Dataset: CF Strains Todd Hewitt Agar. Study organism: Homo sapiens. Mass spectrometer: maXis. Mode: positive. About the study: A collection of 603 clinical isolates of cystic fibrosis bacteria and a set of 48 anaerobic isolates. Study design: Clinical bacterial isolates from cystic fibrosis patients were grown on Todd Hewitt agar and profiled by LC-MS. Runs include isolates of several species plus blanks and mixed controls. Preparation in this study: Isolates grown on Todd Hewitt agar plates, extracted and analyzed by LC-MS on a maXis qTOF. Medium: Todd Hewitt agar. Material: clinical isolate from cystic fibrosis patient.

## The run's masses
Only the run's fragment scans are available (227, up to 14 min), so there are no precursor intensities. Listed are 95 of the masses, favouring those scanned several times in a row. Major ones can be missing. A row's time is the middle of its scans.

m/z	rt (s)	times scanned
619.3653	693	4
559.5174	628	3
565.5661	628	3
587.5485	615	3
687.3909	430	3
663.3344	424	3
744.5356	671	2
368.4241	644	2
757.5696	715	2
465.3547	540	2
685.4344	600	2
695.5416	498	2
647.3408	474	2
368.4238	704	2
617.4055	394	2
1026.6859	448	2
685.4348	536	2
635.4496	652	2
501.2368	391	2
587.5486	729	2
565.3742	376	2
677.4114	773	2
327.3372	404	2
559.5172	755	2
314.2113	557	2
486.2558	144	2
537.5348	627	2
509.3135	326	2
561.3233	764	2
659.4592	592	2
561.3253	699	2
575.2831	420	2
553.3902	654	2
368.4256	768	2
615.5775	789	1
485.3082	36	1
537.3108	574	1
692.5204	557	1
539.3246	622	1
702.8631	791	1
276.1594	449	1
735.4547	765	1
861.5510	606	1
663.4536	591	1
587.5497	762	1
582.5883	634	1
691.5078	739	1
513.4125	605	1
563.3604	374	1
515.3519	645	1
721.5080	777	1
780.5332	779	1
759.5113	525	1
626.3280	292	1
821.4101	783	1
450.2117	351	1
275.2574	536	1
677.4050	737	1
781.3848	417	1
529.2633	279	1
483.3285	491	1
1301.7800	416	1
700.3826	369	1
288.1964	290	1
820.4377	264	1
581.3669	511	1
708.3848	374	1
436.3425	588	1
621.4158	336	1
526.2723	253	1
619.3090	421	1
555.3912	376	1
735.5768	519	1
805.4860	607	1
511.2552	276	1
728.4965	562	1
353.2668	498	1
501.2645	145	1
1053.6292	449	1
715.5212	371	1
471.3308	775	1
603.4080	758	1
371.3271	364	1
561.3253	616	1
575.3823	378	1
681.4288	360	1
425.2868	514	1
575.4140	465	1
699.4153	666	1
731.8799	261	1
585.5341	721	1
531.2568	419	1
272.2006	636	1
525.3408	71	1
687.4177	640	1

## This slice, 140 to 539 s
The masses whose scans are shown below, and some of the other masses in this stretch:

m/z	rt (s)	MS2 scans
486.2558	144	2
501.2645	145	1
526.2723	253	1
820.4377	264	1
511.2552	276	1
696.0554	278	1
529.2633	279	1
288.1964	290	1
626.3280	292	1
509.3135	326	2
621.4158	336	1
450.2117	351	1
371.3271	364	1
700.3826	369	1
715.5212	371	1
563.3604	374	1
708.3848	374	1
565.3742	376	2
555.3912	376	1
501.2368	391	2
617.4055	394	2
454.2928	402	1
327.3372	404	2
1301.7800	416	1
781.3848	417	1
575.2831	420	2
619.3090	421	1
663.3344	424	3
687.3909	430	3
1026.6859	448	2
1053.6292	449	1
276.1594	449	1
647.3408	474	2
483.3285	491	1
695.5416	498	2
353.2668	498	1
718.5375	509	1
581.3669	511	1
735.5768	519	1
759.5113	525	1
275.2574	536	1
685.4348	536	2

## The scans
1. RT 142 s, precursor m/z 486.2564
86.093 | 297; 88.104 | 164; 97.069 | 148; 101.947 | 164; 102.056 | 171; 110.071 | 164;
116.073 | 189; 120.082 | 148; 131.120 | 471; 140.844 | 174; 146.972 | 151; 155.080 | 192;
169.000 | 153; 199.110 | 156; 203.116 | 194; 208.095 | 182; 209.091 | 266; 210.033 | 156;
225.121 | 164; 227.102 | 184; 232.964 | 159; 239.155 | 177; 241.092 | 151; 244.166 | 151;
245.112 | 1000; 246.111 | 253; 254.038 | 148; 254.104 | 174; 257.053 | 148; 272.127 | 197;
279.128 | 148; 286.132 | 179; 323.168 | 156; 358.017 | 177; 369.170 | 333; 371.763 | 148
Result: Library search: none. No confident formula. Fragments with one fitting formula: 102.056 C4H8NO2+.

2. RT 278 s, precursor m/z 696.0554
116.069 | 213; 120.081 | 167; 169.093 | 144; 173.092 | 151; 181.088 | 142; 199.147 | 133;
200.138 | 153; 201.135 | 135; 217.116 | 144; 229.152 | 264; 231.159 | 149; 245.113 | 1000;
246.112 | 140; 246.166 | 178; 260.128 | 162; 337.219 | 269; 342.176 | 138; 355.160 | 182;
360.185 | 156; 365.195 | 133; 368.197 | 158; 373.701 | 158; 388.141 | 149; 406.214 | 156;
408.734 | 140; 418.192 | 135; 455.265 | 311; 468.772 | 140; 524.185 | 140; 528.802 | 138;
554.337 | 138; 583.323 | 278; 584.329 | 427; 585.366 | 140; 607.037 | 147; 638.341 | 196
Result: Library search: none. No confident formula. Fragments with one fitting formula: 120.081 C8H10N+, 116.069 C5H10NO2+.

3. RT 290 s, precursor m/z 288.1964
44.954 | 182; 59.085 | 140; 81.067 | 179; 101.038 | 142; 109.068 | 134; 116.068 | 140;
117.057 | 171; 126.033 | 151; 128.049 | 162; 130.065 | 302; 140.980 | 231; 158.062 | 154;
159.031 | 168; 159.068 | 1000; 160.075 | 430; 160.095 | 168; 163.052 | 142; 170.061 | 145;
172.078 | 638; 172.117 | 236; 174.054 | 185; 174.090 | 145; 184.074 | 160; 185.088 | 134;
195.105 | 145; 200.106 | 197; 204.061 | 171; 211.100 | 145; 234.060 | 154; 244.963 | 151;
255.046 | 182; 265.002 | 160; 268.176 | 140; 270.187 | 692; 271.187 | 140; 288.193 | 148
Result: Tentative composition C18H26NO2+. Some main peaks are unassigned, so the spectrum may be mixed.

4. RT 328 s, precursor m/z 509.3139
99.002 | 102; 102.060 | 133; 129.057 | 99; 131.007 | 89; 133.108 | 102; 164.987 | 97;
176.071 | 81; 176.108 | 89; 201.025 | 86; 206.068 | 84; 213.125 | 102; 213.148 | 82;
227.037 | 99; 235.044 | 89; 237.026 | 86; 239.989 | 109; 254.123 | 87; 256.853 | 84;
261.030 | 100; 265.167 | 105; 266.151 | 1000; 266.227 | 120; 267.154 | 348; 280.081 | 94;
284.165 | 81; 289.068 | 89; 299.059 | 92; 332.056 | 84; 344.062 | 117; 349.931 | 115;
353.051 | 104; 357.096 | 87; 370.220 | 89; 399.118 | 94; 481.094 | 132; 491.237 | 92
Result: Tentative composition C32H42N2NaO2+. This scan alone may not settle the call. (p = 0.90)

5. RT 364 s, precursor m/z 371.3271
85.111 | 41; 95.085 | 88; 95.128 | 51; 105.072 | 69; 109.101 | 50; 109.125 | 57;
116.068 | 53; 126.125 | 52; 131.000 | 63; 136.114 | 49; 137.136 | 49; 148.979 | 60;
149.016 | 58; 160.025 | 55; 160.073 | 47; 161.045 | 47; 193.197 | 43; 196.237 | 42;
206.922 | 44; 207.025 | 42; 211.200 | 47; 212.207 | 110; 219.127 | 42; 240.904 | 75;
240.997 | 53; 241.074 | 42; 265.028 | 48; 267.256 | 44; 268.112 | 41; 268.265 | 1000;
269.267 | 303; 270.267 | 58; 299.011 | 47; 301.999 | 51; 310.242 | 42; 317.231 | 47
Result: Ion formula C21H43N2O3+; adduct and structure open. (p = 0.94)

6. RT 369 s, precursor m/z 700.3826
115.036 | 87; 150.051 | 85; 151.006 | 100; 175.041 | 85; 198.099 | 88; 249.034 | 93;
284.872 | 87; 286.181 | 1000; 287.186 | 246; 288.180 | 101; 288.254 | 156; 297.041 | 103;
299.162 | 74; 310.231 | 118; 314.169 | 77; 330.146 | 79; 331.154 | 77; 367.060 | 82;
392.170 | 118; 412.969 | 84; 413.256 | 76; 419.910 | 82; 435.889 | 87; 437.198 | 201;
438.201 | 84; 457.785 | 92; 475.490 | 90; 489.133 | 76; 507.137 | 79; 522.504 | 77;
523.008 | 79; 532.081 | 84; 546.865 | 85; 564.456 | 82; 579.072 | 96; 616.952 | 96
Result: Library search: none. No confident formula.

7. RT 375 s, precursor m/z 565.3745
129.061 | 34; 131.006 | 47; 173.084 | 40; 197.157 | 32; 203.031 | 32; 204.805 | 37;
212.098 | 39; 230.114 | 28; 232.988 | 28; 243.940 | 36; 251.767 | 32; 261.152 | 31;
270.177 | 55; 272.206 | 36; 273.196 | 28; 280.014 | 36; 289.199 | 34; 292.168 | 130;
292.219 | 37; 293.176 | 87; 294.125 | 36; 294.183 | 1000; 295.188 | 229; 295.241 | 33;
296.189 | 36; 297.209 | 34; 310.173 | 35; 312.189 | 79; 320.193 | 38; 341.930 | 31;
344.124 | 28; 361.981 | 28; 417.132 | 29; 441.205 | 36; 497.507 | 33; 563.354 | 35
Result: Ion formula C36H50N2NaO2+; adduct and structure open. (p = 0.98)

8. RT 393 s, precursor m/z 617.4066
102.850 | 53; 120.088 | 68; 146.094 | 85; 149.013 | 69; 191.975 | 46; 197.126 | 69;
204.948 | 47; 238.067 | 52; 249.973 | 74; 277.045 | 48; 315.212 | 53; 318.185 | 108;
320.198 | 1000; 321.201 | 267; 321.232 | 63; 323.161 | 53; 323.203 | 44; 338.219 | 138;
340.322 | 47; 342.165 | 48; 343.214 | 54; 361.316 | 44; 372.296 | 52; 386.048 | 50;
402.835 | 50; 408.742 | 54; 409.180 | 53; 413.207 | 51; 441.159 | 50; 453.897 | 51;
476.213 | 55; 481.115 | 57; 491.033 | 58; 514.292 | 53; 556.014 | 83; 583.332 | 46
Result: Tentative composition C40H54N2NaO2+. Another ion of the same compound would help confirm this. (p = 0.77)

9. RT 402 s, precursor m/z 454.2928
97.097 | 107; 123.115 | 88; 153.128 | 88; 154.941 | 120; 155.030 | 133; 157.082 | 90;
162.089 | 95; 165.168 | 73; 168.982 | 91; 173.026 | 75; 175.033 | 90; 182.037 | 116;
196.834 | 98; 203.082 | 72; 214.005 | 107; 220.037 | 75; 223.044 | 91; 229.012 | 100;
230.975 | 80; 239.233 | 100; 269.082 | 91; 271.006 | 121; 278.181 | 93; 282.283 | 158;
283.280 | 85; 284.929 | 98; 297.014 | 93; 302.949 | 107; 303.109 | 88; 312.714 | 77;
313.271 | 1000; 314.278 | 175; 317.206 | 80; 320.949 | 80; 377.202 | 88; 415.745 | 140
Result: lysophosphatidylethanolamine; LPE 16:0; C21H44NO7P; [M+H]+.

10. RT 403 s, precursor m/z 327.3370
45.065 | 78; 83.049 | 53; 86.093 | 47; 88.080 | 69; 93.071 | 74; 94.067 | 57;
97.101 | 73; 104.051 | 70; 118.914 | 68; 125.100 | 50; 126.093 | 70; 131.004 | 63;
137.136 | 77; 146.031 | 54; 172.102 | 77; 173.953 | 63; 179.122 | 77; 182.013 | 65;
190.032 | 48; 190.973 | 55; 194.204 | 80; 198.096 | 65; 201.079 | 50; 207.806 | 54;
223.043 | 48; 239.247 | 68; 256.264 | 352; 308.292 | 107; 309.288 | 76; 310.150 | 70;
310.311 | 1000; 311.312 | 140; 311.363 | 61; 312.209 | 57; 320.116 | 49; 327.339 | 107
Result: C20H43N2O+; most likely C20H42N2O as [M+H]+. No structure assigned. (p = 0.92).
Chance of each structure for C20H42N2O [M+H]+:
palmitoylputrescine, CCCCCCCCCCCCCCCC(=O)NCCCCN 8%
N-(2-aminoethyl)octadecanamide, CCCCCCCCCCCCCCCCCC(=O)NCCN 8%
none of these 84%

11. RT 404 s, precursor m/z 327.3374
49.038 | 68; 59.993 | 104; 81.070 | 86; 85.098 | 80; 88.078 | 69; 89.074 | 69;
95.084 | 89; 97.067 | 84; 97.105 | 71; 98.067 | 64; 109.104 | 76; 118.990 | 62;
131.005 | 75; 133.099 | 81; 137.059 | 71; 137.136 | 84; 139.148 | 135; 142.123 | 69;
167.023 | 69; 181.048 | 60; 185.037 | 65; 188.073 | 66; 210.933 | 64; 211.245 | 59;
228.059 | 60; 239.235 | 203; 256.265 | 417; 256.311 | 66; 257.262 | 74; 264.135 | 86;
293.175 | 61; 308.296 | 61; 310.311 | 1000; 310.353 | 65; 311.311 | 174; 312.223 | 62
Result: Fragments: 310.311 C20H40NO+, 256.265 C16H34NO+, 239.235 C16H31O+, 139.148 C10H19+. C20H43N2O+; most likely C20H42N2O as [M+H]+. No structure assigned. (p = 0.82).
Chance of each structure for C20H42N2O [M+H]+:
palmitoylputrescine, CCCCCCCCCCCCCCCC(=O)NCCCCN 18%
N-(2-aminoethyl)octadecanamide, CCCCCCCCCCCCCCCCCC(=O)NCCN 11%
none of these 71%

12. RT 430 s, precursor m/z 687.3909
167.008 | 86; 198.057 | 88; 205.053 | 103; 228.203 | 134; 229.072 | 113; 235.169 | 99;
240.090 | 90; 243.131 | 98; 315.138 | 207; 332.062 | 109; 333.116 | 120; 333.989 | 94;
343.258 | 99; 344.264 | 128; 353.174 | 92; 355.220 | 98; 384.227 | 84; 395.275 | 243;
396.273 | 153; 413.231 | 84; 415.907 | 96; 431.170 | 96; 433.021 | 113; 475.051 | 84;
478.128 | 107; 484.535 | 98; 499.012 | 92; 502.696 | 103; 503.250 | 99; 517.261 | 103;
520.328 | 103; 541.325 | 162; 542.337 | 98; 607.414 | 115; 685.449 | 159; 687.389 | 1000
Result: Tentative composition C33H60NaO13+. This scan alone may not settle the call.

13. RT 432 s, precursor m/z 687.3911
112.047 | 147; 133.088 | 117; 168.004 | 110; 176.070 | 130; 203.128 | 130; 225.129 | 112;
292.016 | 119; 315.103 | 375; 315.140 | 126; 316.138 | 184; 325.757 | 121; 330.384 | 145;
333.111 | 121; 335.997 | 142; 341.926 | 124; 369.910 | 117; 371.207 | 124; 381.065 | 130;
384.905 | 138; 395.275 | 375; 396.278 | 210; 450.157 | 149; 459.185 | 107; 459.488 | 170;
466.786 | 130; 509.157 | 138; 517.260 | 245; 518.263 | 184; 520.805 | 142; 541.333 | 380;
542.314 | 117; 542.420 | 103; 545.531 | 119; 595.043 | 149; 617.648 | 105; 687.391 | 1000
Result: Tentative composition C33H60NaO13+.

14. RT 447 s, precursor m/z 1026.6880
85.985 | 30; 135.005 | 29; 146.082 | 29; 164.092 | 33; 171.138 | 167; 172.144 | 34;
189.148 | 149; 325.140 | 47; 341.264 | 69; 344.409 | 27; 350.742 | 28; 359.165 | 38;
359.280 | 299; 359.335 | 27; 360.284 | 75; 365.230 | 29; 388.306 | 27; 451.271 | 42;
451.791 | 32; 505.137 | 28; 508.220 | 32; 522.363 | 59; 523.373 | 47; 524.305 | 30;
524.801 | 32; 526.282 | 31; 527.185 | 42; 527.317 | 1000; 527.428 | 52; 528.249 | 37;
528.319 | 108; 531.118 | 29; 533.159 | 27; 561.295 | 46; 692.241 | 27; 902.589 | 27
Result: Tentative composition C52H100NO18+. Another ion of the same compound would help confirm this. Some main peaks are unassigned, so the spectrum may be mixed.

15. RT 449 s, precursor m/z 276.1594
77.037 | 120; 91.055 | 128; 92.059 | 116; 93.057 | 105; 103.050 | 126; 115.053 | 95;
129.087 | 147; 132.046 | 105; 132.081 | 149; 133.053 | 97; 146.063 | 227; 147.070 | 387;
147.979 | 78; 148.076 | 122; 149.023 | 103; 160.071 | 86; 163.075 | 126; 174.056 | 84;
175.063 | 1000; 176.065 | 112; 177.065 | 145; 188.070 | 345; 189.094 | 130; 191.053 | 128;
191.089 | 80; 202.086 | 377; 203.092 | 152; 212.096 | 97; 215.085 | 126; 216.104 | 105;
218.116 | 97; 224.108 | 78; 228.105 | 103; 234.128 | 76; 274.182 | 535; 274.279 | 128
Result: Fragments: 202.086 C12H12NO2+, 188.070 C11H10NO2+, 163.075 C10H11O2+, 132.081 C9H10N+, 91.055 C7H7+, 77.037 C6H5+. C16H22NO3+; most likely C16H21NO3 as [M+H]+. No structure assigned.

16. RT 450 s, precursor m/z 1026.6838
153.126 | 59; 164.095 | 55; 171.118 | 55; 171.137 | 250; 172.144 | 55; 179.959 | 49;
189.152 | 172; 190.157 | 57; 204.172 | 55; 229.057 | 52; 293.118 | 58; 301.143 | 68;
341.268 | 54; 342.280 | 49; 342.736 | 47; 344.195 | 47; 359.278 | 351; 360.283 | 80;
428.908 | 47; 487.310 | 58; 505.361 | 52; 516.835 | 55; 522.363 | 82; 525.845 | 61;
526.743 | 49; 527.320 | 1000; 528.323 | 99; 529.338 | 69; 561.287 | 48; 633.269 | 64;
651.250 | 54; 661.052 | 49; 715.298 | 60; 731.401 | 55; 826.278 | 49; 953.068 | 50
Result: Tentative composition C52H100NO18+. Another ion of the same compound would help confirm this. Some main peaks are unassigned, so the spectrum may be mixed.

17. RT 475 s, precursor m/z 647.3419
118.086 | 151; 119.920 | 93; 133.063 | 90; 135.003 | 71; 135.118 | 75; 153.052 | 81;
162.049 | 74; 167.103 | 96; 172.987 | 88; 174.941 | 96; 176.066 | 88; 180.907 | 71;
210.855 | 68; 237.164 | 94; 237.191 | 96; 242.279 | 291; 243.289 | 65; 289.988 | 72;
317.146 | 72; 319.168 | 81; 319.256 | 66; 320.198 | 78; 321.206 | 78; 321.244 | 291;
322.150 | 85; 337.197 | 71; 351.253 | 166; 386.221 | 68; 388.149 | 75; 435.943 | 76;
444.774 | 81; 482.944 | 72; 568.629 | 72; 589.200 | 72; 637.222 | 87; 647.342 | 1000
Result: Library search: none. No confident formula. Fragments with one fitting formula: 118.086 C5H12NO2+.

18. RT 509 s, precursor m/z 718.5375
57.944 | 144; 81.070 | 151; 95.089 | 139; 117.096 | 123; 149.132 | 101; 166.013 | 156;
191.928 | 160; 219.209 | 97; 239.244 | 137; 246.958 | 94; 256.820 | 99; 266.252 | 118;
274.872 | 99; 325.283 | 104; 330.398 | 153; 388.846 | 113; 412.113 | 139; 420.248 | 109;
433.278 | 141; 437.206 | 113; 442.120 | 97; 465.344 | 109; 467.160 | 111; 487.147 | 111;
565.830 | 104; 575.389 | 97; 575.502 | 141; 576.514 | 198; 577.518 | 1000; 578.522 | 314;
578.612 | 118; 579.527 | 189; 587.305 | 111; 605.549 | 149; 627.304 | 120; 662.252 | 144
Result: PE 34:1, C39H76NO8P, [M+H]+; phosphatidylethanolamine by its class-specific fragments.

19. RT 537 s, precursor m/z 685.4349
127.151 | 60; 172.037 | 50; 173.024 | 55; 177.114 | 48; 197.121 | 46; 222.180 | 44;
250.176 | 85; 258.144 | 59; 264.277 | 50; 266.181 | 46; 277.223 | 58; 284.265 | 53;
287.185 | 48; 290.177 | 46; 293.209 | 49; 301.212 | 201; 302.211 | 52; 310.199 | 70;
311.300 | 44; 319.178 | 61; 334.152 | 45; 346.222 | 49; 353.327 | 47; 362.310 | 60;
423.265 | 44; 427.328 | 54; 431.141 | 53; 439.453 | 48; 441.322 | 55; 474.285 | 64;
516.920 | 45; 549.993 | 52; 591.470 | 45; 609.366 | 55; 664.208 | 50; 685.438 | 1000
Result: Tentative composition C42H63NaO4P+. Another ion of the same compound would help confirm this.

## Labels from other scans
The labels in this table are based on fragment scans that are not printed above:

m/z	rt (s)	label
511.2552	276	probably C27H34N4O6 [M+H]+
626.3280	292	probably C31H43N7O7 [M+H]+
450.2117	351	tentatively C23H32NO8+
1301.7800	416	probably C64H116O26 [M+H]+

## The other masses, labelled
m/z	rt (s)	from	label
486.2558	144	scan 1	unlabelled
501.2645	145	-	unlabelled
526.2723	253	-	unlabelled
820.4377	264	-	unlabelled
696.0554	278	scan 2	unlabelled
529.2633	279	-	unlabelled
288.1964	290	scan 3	tentatively C18H26NO2+ (the spectrum may be mixed)
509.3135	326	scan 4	tentatively C32H42N2NaO2+
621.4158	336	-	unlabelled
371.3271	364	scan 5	C21H43N2O3+
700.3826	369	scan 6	unlabelled
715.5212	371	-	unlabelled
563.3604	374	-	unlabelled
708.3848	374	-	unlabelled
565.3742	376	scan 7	C36H50N2NaO2+
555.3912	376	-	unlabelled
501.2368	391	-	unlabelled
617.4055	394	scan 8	tentatively C40H54N2NaO2+
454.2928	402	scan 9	LPE 16:0, C21H44NO7P [M+H]+
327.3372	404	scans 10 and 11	probably C20H42N2O [M+H]+
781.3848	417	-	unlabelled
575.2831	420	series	likely an ethoxylated polymer, one of a series 44.026 Da apart in neutral mass
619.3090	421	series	likely an ethoxylated polymer, one of a series 44.026 Da apart in neutral mass
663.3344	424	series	likely an ethoxylated polymer, one of a series 44.026 Da apart in neutral mass
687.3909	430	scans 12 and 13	tentatively C33H60NaO13+
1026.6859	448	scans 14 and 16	tentatively C52H100NO18+ (the spectrum may be mixed)
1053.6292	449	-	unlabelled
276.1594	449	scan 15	probably C16H21NO3 [M+H]+
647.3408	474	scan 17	unlabelled
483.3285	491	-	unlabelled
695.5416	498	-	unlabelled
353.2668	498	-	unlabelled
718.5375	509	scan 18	PE 34:1, C39H76NO8P [M+H]+
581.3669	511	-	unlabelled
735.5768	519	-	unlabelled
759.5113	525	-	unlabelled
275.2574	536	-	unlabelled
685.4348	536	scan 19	tentatively C42H63NaO4P+